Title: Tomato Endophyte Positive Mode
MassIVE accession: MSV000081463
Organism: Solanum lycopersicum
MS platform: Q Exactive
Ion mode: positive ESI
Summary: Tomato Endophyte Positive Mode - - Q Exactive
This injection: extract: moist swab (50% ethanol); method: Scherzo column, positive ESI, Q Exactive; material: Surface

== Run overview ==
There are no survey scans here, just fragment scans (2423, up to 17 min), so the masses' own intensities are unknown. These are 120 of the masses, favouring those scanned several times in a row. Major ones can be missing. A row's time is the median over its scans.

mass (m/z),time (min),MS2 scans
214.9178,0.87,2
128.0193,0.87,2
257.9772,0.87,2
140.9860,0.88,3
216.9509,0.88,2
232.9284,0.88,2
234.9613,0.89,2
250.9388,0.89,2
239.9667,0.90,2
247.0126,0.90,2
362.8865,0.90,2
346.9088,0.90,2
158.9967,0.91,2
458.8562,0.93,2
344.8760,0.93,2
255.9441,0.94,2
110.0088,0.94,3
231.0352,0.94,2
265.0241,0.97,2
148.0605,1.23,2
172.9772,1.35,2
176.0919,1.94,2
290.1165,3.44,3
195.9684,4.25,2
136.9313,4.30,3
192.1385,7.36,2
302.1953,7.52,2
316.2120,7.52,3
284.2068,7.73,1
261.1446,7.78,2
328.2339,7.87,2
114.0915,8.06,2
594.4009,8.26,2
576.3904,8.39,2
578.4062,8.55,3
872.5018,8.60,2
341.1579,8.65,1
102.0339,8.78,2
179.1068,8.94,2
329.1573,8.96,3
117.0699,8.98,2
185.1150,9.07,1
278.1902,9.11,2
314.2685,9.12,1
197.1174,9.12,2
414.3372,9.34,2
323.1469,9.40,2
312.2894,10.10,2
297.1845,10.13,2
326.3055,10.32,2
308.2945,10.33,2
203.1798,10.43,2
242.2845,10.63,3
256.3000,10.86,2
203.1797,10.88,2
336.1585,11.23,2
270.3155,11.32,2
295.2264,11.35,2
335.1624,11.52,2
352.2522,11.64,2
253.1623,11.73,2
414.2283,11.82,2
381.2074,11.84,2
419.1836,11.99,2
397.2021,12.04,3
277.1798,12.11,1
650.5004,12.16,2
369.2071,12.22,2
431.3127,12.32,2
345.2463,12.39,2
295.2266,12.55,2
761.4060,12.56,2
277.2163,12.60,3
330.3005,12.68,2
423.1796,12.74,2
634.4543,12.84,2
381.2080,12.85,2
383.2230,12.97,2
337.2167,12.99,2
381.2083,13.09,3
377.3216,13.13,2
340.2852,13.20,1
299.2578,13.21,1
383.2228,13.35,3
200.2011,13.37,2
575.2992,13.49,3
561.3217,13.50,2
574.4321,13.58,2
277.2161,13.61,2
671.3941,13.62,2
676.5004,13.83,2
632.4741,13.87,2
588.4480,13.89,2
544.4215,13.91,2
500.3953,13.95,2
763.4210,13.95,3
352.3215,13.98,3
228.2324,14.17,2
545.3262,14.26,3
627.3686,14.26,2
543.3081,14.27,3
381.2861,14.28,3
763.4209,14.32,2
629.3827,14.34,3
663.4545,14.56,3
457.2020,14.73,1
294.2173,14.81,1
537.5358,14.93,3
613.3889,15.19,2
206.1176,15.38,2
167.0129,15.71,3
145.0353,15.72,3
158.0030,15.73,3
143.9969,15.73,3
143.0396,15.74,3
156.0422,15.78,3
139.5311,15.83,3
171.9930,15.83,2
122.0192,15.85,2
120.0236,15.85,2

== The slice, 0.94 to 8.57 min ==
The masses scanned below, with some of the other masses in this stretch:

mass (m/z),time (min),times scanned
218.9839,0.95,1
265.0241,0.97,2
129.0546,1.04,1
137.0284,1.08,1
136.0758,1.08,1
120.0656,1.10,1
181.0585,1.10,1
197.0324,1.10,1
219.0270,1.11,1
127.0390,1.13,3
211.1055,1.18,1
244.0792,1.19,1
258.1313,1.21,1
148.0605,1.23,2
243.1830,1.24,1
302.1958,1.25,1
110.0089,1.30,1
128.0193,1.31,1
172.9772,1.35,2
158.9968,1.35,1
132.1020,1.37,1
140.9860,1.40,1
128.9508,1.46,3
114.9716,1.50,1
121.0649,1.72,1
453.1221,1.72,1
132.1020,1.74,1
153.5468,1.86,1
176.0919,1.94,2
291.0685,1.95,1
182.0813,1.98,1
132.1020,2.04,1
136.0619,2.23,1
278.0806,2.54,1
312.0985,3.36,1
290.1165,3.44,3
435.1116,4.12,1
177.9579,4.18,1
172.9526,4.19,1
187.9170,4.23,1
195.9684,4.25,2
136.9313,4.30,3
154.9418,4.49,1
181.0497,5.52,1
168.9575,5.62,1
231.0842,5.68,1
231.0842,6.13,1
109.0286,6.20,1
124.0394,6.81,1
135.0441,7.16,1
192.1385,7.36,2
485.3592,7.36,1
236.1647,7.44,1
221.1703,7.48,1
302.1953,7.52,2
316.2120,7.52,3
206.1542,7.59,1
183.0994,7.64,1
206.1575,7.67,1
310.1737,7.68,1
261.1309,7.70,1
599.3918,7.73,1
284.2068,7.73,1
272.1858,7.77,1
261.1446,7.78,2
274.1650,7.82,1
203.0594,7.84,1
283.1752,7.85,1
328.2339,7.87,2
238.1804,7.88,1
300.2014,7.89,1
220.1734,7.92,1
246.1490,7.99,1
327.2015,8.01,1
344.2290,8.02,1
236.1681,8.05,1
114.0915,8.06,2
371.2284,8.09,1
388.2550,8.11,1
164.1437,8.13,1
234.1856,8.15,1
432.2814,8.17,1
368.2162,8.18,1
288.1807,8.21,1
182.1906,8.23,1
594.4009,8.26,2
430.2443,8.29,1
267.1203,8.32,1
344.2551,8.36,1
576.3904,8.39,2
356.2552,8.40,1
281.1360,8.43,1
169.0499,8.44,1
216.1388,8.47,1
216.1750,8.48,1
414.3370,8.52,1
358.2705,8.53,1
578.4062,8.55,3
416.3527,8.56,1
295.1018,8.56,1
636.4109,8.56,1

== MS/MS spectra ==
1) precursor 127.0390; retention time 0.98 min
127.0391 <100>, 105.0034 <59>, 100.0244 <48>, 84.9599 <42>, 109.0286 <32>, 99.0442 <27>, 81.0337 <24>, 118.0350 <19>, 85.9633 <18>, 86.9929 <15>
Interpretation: Tentative composition C6H7O3+. Much of the strong signal is not assigned to this ion.

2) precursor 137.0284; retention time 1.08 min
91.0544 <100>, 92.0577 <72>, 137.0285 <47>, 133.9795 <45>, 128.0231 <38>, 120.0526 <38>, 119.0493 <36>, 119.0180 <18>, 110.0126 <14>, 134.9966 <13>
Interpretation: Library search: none. No formula scored well. Mass differences fit H2O to 119.0180. Low-mass fragments fit 91.0544 C7H7+.

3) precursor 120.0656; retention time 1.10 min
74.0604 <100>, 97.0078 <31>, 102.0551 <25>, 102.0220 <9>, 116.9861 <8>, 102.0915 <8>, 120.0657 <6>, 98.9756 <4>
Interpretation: Ion C4H10NO3+, likely [M+H]+ of C4H9NO3; structure open. This scan alone may not settle the call. (p = 0.84).
Structure candidates for C4H9NO3 [M+H]+, most likely first:
  0.24 alpha-Methylserine, CC(N)(CO)C(=O)O
  0.06 threonine, CC(O)C(N)C(=O)O
  0.70 other
Peak formulas, by exact mass:
  m/z 74.0604 C3H8NO+
  m/z 102.0551 C4H8NO2+
  m/z 120.0657 precursor

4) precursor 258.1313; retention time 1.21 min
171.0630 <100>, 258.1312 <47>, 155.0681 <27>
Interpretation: Tentative composition C10H21NNaO5+. This scan alone may not settle the call. (p = 0.87).
Peak formulas, by exact mass:
  m/z 155.0681 C6H12NaO3+
  m/z 171.0630 C6H12NaO4+
  m/z 258.1312 precursor

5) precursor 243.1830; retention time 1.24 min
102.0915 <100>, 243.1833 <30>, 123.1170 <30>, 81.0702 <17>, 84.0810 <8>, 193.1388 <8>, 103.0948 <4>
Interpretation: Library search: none. No formula scored well. Low-mass fragments fit 123.1170 C9H15+, 102.0915 C5H12NO+, 84.0810 C5H10N+, 81.0702 C6H9+.

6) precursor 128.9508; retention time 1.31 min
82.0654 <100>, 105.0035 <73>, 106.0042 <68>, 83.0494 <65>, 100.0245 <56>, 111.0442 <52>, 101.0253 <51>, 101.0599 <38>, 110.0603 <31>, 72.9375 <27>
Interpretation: Likely inorganic or metal-containing ion. This scan alone may not settle the call. (p = 0.78)

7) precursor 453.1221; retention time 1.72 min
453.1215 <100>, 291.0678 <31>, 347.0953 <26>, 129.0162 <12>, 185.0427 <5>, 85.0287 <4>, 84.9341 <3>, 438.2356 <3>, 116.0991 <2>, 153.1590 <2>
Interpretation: Ion C15H26NaO14+, likely [M+Na]+ of C15H26O14; structure open. (p = 0.97).
Structure candidates for C15H26O14 [M+Na]+, most likely first:
  0.07 A-Mannopyranosyl-(1->2)-a-glucopyran, O=C(O)C(CO)OC1OC(CO)C(O)C(O)C1OC1OC(CO)C(O)C(O)C1O
  0.05 2-O-[alpha-glucosyl-(1->6)-glucosyl]-glyceric acid, O=C(O)C(CO)OC1OC(COC2OC(CO)C(O)C(O)C2O)C(O)C(O)C1O
  0.88 other
Peak formulas, by exact mass:
  m/z 85.0287 C4H5O2+
  m/z 129.0162 C3H6NaO4+
  m/z 185.0427 C6H10NaO5+
  m/z 347.0953 C12H20NaO10+
  m/z 453.1215 precursor

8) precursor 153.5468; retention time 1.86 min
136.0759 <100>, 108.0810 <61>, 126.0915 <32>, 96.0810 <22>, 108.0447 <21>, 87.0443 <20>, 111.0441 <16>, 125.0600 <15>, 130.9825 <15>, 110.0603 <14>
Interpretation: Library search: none. No formula scored well.

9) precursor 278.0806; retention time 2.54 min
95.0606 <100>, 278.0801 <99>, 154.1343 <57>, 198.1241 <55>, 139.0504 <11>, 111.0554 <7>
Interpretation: Ion C9H16N3O5S+, likely [M]+ of C9H16N3O5S; structure open. (p = 0.90). Class: Carboxylic acids and derivatives.
Structure candidates, most likely first:
  0.15 C[N+](C)(C)C(Cc1cnc(S(=O)(=O)O)[nH]1)C(=O)[O-] as [M]+
  0.09 C[N+](C)(C)C(Cc1cn(S(=O)(=O)O)cn1)C(=O)O as [M]+ (in silico)
  0.76 other
Peak formulas, by exact mass:
  m/z 95.0606 C5H7N2+
  m/z 111.0554 C5H7N2O+
  m/z 139.0504 C6H7N2O2+
  m/z 154.1343 C8H16N3+
  m/z 198.1241 C9H16N3O2+
  m/z 278.0801 precursor

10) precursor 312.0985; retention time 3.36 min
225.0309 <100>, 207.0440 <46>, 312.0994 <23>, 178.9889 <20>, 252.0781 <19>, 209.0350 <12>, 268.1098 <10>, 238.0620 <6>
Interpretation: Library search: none. Tentative formulas, best first: C16H14N3O4+, score 0.32. Mass differences fit C2H4O2 to 252.0781.

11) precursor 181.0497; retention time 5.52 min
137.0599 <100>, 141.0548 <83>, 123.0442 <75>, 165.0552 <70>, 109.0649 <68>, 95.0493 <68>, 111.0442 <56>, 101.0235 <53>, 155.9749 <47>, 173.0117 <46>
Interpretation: The ion is C9H9O4+. (p = 0.99).
Peak formulas, by exact mass:
  m/z 95.0493 C6H7O+
  m/z 101.0235 C4H5O3+
  m/z 109.0649 C7H9O+
  m/z 111.0442 C6H7O2+
  m/z 123.0442 C7H7O2+
  m/z 137.0599 C8H9O2+

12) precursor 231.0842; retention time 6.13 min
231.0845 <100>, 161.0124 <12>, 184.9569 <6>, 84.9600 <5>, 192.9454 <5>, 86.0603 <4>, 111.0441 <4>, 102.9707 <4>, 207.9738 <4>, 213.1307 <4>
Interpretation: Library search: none. No formula scored well. Low-mass fragments fit 86.0603 C4H8NO+.

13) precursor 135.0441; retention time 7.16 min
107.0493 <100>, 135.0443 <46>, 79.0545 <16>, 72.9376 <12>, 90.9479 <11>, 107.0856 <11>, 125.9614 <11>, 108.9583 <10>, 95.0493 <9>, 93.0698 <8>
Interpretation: The ion is C8H7O2+. (p = 1.00).
Structure candidates, most likely first:
  0.09 Mandelic acid, O=C(O)C(O)c1ccccc1 as [M+H-H2O]+
  0.05 Phenoxyacetic acid, O=C(O)COc1ccccc1 as [M+H-H2O]+
  0.04 4-hydroxyphenylacetic acid, O=C(O)Cc1ccc(O)cc1 as [M+H-H2O]+
  0.04 2-Coumaranone, O=C1Cc2ccccc2O1 as [M+H]+
  0.03 3-Hydroxyphenylacetic acid, O=C(O)Cc1cccc(O)c1 as [M+H-H2O]+
  0.75 other
Peak formulas, by exact mass:
  m/z 79.0545 C6H7+
  m/z 107.0493 C7H7O+
  m/z 135.0443 precursor

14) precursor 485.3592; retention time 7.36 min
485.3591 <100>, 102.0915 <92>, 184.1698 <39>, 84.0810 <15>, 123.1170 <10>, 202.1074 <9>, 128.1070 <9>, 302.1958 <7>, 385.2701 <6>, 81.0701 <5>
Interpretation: Ion C26H49N2O6+, likely [M+H]+ of C26H48N2O6; structure open. (p = 0.97).
Structure candidates for C26H48N2O6 [M+H]+, most likely first:
  0.49 CC1(C)CC(OC(=O)CCC(=O)OC2CC(C)(C)N(CCO)C(C)(C)C2)CC(C)(C)N1CCO
  0.05 CCON1C(C)(C)CC(OC(=O)CCC(=O)OC2CC(C)(C)N(OCC)C(C)(C)C2)CC1(C)C
  0.46 other
Peak formulas, by exact mass:
  m/z 81.0701 C6H9+
  m/z 84.0810 C5H10N+
  m/z 102.0915 C5H12NO+
  m/z 123.1170 C9H15+
  m/z 128.1070 C7H14NO+
  m/z 184.1698 C11H22NO+
  m/z 202.1074 C9H16NO4+
  m/z 302.1958 C15H28NO5+
  m/z 385.2701 C20H37N2O5+
  m/z 485.3591 precursor

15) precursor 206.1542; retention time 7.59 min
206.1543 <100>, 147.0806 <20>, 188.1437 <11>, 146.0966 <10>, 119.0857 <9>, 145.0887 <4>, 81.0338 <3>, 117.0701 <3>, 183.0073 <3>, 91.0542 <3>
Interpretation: The ion is C13H20NO+. This scan alone may not settle the call. (p = 0.96).
Structure candidates, most likely first:
  0.12 CC(=O)c1ccc(CC[N+](C)(C)C)cc1 as [M]+ (in silico)
  0.12 CCCNC1CCc2c(O)cccc2C1 as [M+H]+
  0.76 other
Peak formulas, by exact mass:
  m/z 81.0338 C5H5O+
  m/z 91.0542 C7H7+
  m/z 117.0701 C9H9+
  m/z 119.0857 C9H11+
  m/z 145.0887 C10H11N+•
  m/z 146.0966 C10H12N+
  m/z 147.0806 C10H11O+
  m/z 188.1437 C13H18N+
  m/z 206.1543 precursor

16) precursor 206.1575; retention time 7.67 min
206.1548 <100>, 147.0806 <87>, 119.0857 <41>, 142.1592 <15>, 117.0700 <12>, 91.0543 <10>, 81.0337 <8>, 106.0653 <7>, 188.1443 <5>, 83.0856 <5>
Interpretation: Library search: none. No formula scored well. Low-mass fragments fit 142.1592 C9H20N+.

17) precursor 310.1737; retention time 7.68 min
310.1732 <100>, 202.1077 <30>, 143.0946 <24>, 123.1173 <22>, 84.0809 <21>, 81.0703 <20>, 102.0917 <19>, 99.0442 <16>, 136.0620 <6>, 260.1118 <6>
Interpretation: Ion C13H25N3NaO4+, likely [M+Na]+ of C13H25N3O4; structure open. This ion alone may not settle the call. (p = 0.91).
Peak formulas, by exact mass:
  m/z 81.0703 C6H9+
  m/z 84.0809 C5H10N+
  m/z 99.0442 C5H7O2+
  m/z 102.0917 C5H12NO+
  m/z 123.1173 C9H15+
  m/z 202.1077 C9H16NO4+
  m/z 310.1732 precursor

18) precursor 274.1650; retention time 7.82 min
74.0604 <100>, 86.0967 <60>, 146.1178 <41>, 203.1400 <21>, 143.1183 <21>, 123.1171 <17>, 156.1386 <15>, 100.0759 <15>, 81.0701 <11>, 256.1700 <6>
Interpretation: Ion C13H24NO5+, likely [M+H]+ of C13H23NO5; structure open. This scan alone may not settle the call. (p = 0.85).
Structure candidates for C13H23NO5 [M+H]+, most likely first:
  0.05 CC1(C)CC(OC(=O)CCC(=O)O)CC(C)(C)N1O
  0.04 CC(C(=O)O)C(=O)OC1CC(C)(C)N(O)C(C)(C)C1
  0.03 CC1(C)CC(O)CC(C)(C)N1C(CC(=O)O)C(=O)O
  0.88 other
Peak formulas, by exact mass:
  m/z 74.0604 C3H8NO+
  m/z 81.0701 C6H9+
  m/z 86.0967 C5H12N+
  m/z 100.0759 C5H10NO+
  m/z 123.1171 C9H15+
  m/z 146.1178 C7H16NO2+
  m/z 156.1386 C9H18NO+

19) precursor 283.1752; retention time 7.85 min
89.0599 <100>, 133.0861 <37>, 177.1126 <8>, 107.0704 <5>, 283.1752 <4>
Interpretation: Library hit: Hexaethylene glycol; C12H26O7; [M+H]+; OCCOCCOCCOCCOCCOCCO.
Peak formulas, by exact mass:
  m/z 89.0599 C4H9O2+ from *CCOCCO
  m/z 133.0861 C6H13O3+ from *CCOCCOCCO
  m/z 177.1126 C8H17O4+ from *CCOCCOCCOCCO
  m/z 283.1752 precursor

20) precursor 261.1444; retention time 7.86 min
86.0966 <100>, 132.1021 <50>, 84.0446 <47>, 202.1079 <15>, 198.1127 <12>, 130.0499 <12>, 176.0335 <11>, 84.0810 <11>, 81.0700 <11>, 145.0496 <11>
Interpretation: Ion C11H21N2O5+, likely [M+H]+ of C11H20N2O5; structure open. (p = 0.93).
Structure candidates for C11H20N2O5 [M+H]+, most likely first:
  0.19 gamma-Glutamylleucine, CC(C)CC(NC(=O)CCC(N)C(=O)O)C(=O)O
  0.11 gamma-Glu-Ile, CCC(C)C(NC(=O)CCC(N)C(=O)O)C(=O)O
  0.09 Glu-Leu, CC(C)CC(NC(=O)C(N)CCC(=O)O)C(=O)O
  0.61 other
Peak formulas, by exact mass:
  m/z 81.0700 C6H9+
  m/z 84.0446 C4H6NO+
  m/z 84.0810 C5H10N+
  m/z 86.0966 C5H12N+
  m/z 130.0499 C5H8NO3+
  m/z 132.1021 C6H14NO2+
  m/z 145.0496 C6H9O4+
  m/z 198.1127 C10H16NO3+
  m/z 202.1079 C9H16NO4+

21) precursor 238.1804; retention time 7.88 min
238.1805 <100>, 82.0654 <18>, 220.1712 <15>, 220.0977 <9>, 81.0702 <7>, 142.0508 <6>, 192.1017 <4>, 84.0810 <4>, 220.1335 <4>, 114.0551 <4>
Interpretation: The ion is C14H24NO2+.

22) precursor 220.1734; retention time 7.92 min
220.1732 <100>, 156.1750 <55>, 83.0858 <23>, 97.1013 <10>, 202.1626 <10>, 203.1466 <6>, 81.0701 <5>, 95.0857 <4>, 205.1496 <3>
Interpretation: Ion C11H26NOS+, likely [M+H]+ of C11H25NOS; structure open. (p = 0.96).
Structure candidates for C11H25NOS [M+H]+, most likely first:
  0.22 C[S+]([O-])CCCCCCCCCCN (in silico)
  0.78 other
Peak formulas, by exact mass:
  m/z 81.0701 C6H9+
  m/z 83.0858 C6H11+
  m/z 95.0857 C7H11+
  m/z 97.1013 C7H13+
  m/z 156.1750 C10H22N+
  m/z 202.1626 C11H24NS+
  m/z 203.1466 C11H23OS+
  m/z 220.1732 precursor

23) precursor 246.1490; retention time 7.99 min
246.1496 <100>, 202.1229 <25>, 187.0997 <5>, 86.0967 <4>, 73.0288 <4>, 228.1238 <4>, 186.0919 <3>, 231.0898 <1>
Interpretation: The ion is C15H20NO2+. (p = 0.97).
Peak formulas, by exact mass:
  m/z 73.0288 C3H5O2+
  m/z 86.0967 C5H12N+
  m/z 186.0919 C12H12NO+
  m/z 187.0997 C12H13NO+•
  m/z 202.1229 C13H16NO+
  m/z 246.1496 precursor

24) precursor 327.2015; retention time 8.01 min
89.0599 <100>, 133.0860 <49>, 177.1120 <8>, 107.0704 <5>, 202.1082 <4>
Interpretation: Best structure, with high confidence: heptaethylene glycol, OCCOCCOCCOCCOCCOCCOCCO (C14H30O8, [M+H]+). (p = 0.96). Class: Organooxygen compounds.
Structure candidates for C14H30O8 [M+H]+, most likely first:
  0.96 heptaethylene glycol, OCCOCCOCCOCCOCCOCCOCCO
  0.04 other
Peak formulas, by exact mass:
  m/z 89.0599 C4H9O2+ from *CCOCCO
  m/z 107.0704 C4H11O3+ from *OCCOCCO
  m/z 133.0860 C6H13O3+ from *CCOCCOCCO
  m/z 177.1120 C8H17O4+ from *CCOCCOCCOCCO

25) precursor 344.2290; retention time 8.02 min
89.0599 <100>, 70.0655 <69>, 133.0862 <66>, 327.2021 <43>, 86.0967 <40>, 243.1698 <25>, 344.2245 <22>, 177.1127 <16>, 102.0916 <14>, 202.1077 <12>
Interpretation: Appears at about the same time as scan 24, and the two masses fit one molecule, C14H30O8, as [M+H]+ there and [M+NH4]+ here. So this ion is probably C14H34NO8+.
Peak formulas, by exact mass:
  m/z 89.0599 C4H9O2+
  m/z 133.0862 C6H13O3+
  m/z 177.1127 C8H17O4+
  m/z 327.2021 C14H31O8+
  m/z 344.2245 precursor

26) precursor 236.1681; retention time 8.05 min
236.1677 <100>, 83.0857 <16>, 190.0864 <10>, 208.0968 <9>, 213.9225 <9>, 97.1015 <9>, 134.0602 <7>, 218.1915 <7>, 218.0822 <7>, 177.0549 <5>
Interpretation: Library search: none. No formula scored well.

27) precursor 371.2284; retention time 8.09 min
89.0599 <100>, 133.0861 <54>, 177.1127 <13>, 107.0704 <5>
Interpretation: Best structure, with high confidence: Octaethylene glycol, OCCOCCOCCOCCOCCOCCOCCOCCO (C16H34O9, [M+H]+). (p = 0.92).
Structure candidates for C16H34O9 [M+H]+, most likely first:
  0.92 Octaethylene glycol, OCCOCCOCCOCCOCCOCCOCCOCCO
  0.08 other
Peak formulas, by exact mass:
  m/z 89.0599 C4H9O2+ from *CCOCCO
  m/z 107.0704 C4H11O3+ from *OCCOCCO
  m/z 133.0861 C6H13O3+ from *CCOCCOCCO
  m/z 177.1127 C8H17O4+ from *CCOCCOCCOCCO

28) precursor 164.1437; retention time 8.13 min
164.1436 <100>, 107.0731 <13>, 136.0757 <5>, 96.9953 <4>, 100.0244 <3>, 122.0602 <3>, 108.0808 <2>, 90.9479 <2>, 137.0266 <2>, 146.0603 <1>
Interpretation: Tentative composition C11H18N+.

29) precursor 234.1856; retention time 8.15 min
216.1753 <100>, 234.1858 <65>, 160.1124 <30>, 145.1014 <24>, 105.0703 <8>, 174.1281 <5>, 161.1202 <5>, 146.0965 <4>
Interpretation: Ion C15H24NO+, likely [M+H]+ of C15H23NO; structure open. (p = 0.97).
Structure candidates for C15H23NO [M+H]+, most likely first:
  0.10 Cananodine, Cc1ccc2c(n1)CC(C(C)(C)O)CCC2C
  0.90 other
Peak formulas, by exact mass:
  m/z 105.0703 C8H9+
  m/z 145.1014 C11H13+
  m/z 146.0965 C10H12N+
  m/z 160.1124 C11H14N+
  m/z 174.1281 C12H16N+
  m/z 216.1753 C15H22N+
  m/z 234.1858 precursor

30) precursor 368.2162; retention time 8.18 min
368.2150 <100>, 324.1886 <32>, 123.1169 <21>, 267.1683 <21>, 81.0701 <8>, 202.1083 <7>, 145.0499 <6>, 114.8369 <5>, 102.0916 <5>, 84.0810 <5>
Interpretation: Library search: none. No formula scored well. Low-mass fragments fit 145.0499 C6H9O4+, 123.1169 C9H15+, 102.0916 C5H12NO+, 84.0810 C5H10N+, 81.0701 C6H9+.

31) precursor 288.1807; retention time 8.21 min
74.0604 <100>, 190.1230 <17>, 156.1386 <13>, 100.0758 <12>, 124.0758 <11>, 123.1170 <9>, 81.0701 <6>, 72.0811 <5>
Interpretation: Ion C14H26NO5+, likely [M+H]+ of C14H25NO5; structure open. (p = 0.96).
Structure candidates for C14H25NO5 [M+H]+, most likely first:
  0.16 COC(=O)CCC(=O)OC1CC(C)(C)N(O)C(C)(C)C1
  0.11 CC1(C)CC(OC(=O)CCCC(=O)O)CC(C)(C)N1O (in silico)
  0.04 CC(CC(=O)O)C(=O)OC1CC(C)(C)N(O)C(C)(C)C1
  0.69 other
Peak formulas, by exact mass:
  m/z 72.0811 C4H10N+
  m/z 74.0604 C3H8NO+
  m/z 81.0701 C6H9+
  m/z 100.0758 C5H10NO+
  m/z 123.1170 C9H15+
  m/z 124.0758 C7H10NO+
  m/z 156.1386 C9H18NO+
  m/z 190.1230 C12H16NO+

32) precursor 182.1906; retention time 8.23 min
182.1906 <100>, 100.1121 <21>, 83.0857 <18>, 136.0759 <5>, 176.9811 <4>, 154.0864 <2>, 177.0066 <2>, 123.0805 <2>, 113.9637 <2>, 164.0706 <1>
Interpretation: The ion is C12H24N+. (p = 1.00). Class: Organonitrogen compounds.
Peak formulas, by exact mass:
  m/z 83.0857 C6H11+
  m/z 100.1121 C6H14N+
  m/z 182.1906 precursor

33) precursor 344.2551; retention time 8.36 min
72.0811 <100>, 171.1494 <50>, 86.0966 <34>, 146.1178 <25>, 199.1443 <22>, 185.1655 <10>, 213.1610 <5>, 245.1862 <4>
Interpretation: Ion C17H34N3O4+, likely [M+H]+ of C17H33N3O4; structure open. (p = 1.00).
Structure candidates for C17H33N3O4 [M+H]+, most likely first:
  0.10 CCC(C)C(NC(=O)C(NC(=O)C(N)C(C)C)C(C)C)C(=O)OC (in silico)
  0.90 other
Peak formulas, by exact mass:
  m/z 72.0811 C4H10N+
  m/z 86.0966 C5H12N+
  m/z 146.1178 C7H16NO2+
  m/z 171.1494 C9H19N2O+
  m/z 185.1655 C10H21N2O+
  m/z 199.1443 C10H19N2O2+
  m/z 213.1610 C11H21N2O2+
  m/z 245.1862 C12H25N2O3+

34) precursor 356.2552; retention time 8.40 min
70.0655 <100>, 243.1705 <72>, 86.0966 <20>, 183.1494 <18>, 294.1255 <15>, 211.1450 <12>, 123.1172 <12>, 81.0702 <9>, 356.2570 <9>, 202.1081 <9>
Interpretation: Ion C18H34N3O4+, likely [M+H]+ of C18H33N3O4; structure open. (p = 0.95).
Peak formulas, by exact mass:
  m/z 70.0655 C4H8N+
  m/z 81.0702 C6H9+
  m/z 86.0966 C5H12N+
  m/z 123.1172 C9H15+
  m/z 183.1494 C10H19N2O+
  m/z 202.1081 C9H16NO4+
  m/z 211.1450 C11H19N2O2+
  m/z 243.1705 C12H23N2O3+
  m/z 356.2570 precursor

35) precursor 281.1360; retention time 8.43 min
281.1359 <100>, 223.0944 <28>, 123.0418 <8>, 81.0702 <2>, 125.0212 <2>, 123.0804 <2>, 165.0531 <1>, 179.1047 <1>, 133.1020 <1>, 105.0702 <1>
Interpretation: Ion C13H22NaO5+, likely [M+Na]+ of C13H22O5; structure open. (p = 0.90).
Peak formulas, by exact mass:
  m/z 81.0702 C6H9+
  m/z 105.0702 C8H9+
  m/z 123.0418 C5H8NaO2+
  m/z 123.0804 C8H11O+
  m/z 125.0212 C4H6NaO3+
  m/z 133.1020 C10H13+
  m/z 165.0531 C7H10NaO3+
  m/z 179.1047 C9H16NaO2+
  m/z 223.0944 C10H16NaO4+
  m/z 281.1359 precursor

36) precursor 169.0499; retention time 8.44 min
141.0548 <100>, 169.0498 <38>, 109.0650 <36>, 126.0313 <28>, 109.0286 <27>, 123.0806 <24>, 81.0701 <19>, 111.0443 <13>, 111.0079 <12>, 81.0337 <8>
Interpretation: Ion C8H9O4+, likely [M+H]+ of C8H8O4; structure open. (p = 0.96).
Structure candidates for C8H8O4 [M+H]+, most likely first:
  0.18 2,6-Dimethoxyquinone, COC1=CC(=O)C=C(OC)C1=O
  0.14 2,5-Dimethoxy-1,4-benzoquinone, COC1=CC(=O)C(OC)=CC1=O
  0.05 4,5-dimethoxycyclohexa-3,5-diene-1,2-dione, COC1=CC(=O)C(=O)C=C1OC
  0.04 3,5-dimethoxycyclohexa-3,5-diene-1,2-dione, COC1=CC(=O)C(=O)C(OC)=C1
  0.59 other
Peak formulas, by exact mass:
  m/z 81.0337 C5H5O+
  m/z 81.0701 C6H9+
  m/z 109.0286 C6H5O2+
  m/z 111.0079 C5H3O3+
  m/z 111.0443 C6H7O2+
  m/z 126.0313 C6H6O3+•
  m/z 141.0548 C7H9O3+
  m/z 169.0498 precursor

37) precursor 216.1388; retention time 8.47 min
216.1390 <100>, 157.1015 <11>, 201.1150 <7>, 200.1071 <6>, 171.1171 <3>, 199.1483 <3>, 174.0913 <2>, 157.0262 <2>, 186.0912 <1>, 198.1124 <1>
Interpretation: Ion C14H18NO+, likely [M+H]+ of C14H17NO; structure open. (p = 0.84).
Peak formulas, by exact mass:
  m/z 157.1015 C12H13+
  m/z 171.1171 C13H15+
  m/z 174.0913 C11H12NO+
  m/z 186.0912 C12H12NO+
  m/z 200.1071 C13H14NO+
  m/z 201.1150 C13H15NO+•
  m/z 216.1390 precursor

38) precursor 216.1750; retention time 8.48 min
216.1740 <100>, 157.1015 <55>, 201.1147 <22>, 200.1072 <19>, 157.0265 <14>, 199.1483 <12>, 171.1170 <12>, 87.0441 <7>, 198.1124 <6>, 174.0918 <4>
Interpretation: Tentative composition C15H22N+. (p = 0.73).
Peak formulas, by exact mass:
  m/z 157.1015 C12H13+
  m/z 171.1170 C13H15+
  m/z 199.1483 C15H19+
  m/z 216.1740 precursor

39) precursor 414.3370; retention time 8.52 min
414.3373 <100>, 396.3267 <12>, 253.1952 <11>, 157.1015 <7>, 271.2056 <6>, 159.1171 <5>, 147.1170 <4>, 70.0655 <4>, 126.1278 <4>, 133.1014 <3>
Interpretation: [M+H]+ of Solasodine (C27H43NO2); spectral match. CC1CCC2(NC1)OC1CC3C4CC=C5CC(O)CCC5(C)C4CCC3(C)C1C2C.
Peak formulas, by exact mass:
  m/z 70.0655 C4H8N+
  m/z 126.1278 C8H16N+
  m/z 133.1014 C10H13+
  m/z 147.1170 C11H15+
  m/z 157.1015 C12H13+
  m/z 159.1171 C12H15+
  m/z 253.1952 C19H25+
  m/z 271.2056 C19H27O+
  m/z 396.3267 C27H42NO+
  m/z 414.3373 precursor

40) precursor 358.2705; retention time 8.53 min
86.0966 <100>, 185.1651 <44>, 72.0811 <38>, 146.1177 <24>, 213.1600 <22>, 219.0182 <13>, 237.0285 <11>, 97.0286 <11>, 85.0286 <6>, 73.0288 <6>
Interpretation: Ion C18H36N3O4+, likely [M+H]+ of C18H35N3O4; structure open. (p = 0.93). Class: Polypeptides.
Peak formulas, by exact mass:
  m/z 72.0811 C4H10N+
  m/z 73.0288 C3H5O2+
  m/z 85.0286 C4H5O2+
  m/z 86.0966 C5H12N+
  m/z 97.0286 C5H5O2+
  m/z 146.1177 C7H16NO2+
  m/z 185.1651 C10H21N2O+
  m/z 213.1600 C11H21N2O2+

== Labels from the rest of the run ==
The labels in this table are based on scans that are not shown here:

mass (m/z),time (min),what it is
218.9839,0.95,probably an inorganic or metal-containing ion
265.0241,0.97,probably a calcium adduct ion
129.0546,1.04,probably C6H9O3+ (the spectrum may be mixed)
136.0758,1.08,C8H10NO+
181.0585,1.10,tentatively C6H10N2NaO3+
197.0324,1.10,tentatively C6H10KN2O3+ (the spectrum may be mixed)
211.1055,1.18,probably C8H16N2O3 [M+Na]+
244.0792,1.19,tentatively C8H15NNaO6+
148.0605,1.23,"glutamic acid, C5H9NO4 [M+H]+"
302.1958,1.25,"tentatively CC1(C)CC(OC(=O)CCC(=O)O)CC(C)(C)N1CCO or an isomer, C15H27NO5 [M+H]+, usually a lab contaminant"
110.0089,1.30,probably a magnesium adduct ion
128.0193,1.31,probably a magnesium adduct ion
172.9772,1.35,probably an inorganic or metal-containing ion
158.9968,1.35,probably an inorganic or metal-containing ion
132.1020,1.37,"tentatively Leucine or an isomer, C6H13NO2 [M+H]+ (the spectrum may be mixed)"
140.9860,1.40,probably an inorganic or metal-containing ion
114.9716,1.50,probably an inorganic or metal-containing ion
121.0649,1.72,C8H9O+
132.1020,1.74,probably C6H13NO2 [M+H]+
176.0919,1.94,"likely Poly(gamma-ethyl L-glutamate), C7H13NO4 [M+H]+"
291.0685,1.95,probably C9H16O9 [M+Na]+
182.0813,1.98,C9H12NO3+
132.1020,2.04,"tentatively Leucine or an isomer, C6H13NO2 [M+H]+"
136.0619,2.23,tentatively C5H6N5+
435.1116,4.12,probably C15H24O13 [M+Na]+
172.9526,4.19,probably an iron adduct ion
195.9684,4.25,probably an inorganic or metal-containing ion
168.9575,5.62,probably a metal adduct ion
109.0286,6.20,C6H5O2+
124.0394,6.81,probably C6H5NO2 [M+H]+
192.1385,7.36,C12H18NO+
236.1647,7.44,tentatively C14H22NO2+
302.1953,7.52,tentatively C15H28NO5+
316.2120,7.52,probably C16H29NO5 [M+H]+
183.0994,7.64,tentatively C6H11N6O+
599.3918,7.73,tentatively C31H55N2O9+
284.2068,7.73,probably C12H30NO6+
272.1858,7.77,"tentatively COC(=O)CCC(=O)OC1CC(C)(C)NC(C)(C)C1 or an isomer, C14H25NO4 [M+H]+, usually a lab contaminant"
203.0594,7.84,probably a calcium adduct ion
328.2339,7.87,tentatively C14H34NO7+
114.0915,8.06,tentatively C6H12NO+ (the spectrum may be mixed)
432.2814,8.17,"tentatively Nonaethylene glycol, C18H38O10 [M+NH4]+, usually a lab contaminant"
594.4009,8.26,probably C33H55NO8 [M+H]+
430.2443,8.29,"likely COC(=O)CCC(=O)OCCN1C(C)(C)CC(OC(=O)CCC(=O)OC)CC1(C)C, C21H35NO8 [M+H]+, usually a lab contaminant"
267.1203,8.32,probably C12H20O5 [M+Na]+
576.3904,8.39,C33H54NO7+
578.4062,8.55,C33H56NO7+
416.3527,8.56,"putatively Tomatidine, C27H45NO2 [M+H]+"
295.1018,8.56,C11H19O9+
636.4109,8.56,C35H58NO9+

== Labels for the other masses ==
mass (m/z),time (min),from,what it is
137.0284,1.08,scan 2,unlabelled
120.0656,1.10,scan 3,probably C4H9NO3 [M+H]+
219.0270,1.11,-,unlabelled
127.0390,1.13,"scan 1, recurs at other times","tentatively C6H7O3+ (the spectrum may be mixed) (perhaps background, or a peak's tail)"
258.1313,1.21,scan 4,tentatively C10H21NNaO5+
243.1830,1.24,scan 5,unlabelled
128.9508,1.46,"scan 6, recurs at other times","probably an inorganic or metal-containing ion (perhaps background, or a peak's tail)"
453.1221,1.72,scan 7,probably C15H26O14 [M+Na]+
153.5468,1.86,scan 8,unlabelled
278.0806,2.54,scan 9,probably C9H16N3O5S [M]+
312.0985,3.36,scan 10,unlabelled
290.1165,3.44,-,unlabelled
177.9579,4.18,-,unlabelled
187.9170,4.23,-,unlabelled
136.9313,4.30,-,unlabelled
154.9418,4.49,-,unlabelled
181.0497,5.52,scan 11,C9H9O4+
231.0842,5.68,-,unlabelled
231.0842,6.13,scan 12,unlabelled
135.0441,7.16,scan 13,C8H7O2+
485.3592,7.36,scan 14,probably C26H48N2O6 [M+H]+
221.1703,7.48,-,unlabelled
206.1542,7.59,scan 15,probably C13H20NO+
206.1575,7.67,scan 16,unlabelled
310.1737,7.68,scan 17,probably C13H25N3O4 [M+Na]+
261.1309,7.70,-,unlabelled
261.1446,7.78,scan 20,probably C11H20N2O5 [M+H]+
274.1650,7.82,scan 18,probably C13H23NO5 [M+H]+
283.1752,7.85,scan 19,"putatively Hexaethylene glycol, C12H26O7 [M+H]+, usually a lab contaminant"
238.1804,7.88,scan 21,probably C14H24NO2+
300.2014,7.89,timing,"probably [M+NH4]+ of the molecule that gives 283.1752 (putatively Hexaethylene glycol), usually a lab contaminant"
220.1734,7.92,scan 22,probably C11H25NOS [M+H]+
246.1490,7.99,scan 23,C15H20NO2+
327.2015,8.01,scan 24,"heptaethylene glycol, C14H30O8 [M+H]+, usually a lab contaminant"
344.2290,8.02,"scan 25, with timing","probably [M+NH4]+ of the molecule that gives 327.2015 (heptaethylene glycol), usually a lab contaminant"
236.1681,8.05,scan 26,unlabelled
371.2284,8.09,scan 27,"Octaethylene glycol, C16H34O9 [M+H]+, usually a lab contaminant"
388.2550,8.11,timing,"probably [M+NH4]+ of the molecule that gives 371.2284 (Octaethylene glycol), usually a lab contaminant"
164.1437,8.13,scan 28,tentatively C11H18N+
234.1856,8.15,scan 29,probably C15H23NO [M+H]+
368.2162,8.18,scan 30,unlabelled
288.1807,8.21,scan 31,probably C14H25NO5 [M+H]+
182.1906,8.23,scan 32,C12H24N+
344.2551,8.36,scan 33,probably C17H33N3O4 [M+H]+
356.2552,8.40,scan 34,probably C18H33N3O4 [M+H]+
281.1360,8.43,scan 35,probably C13H22O5 [M+Na]+
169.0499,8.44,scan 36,probably C8H8O4 [M+H]+
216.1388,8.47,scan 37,probably C14H17NO [M+H]+
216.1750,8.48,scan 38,tentatively C15H22N+
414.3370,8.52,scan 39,"putatively Solasodine, C27H43NO2 [M+H]+"
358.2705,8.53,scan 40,probably C18H35N3O4 [M+H]+

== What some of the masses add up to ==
- At 7.85 min, 2 masses probably come from one molecule, putatively Hexaethylene glycol (C12H26O7), usually a lab contaminant: 283.1752 [M+H]+ and 300.2014 [M+NH4]+.
- At 8.01 min, 2 masses probably come from one molecule, heptaethylene glycol (C14H30O8), usually a lab contaminant: 327.2015 [M+H]+ and 344.2290 [M+NH4]+.
- At 8.09 min, 2 masses probably come from one molecule, Octaethylene glycol (C16H34O9), usually a lab contaminant: 371.2284 [M+H]+ and 388.2550 [M+NH4]+.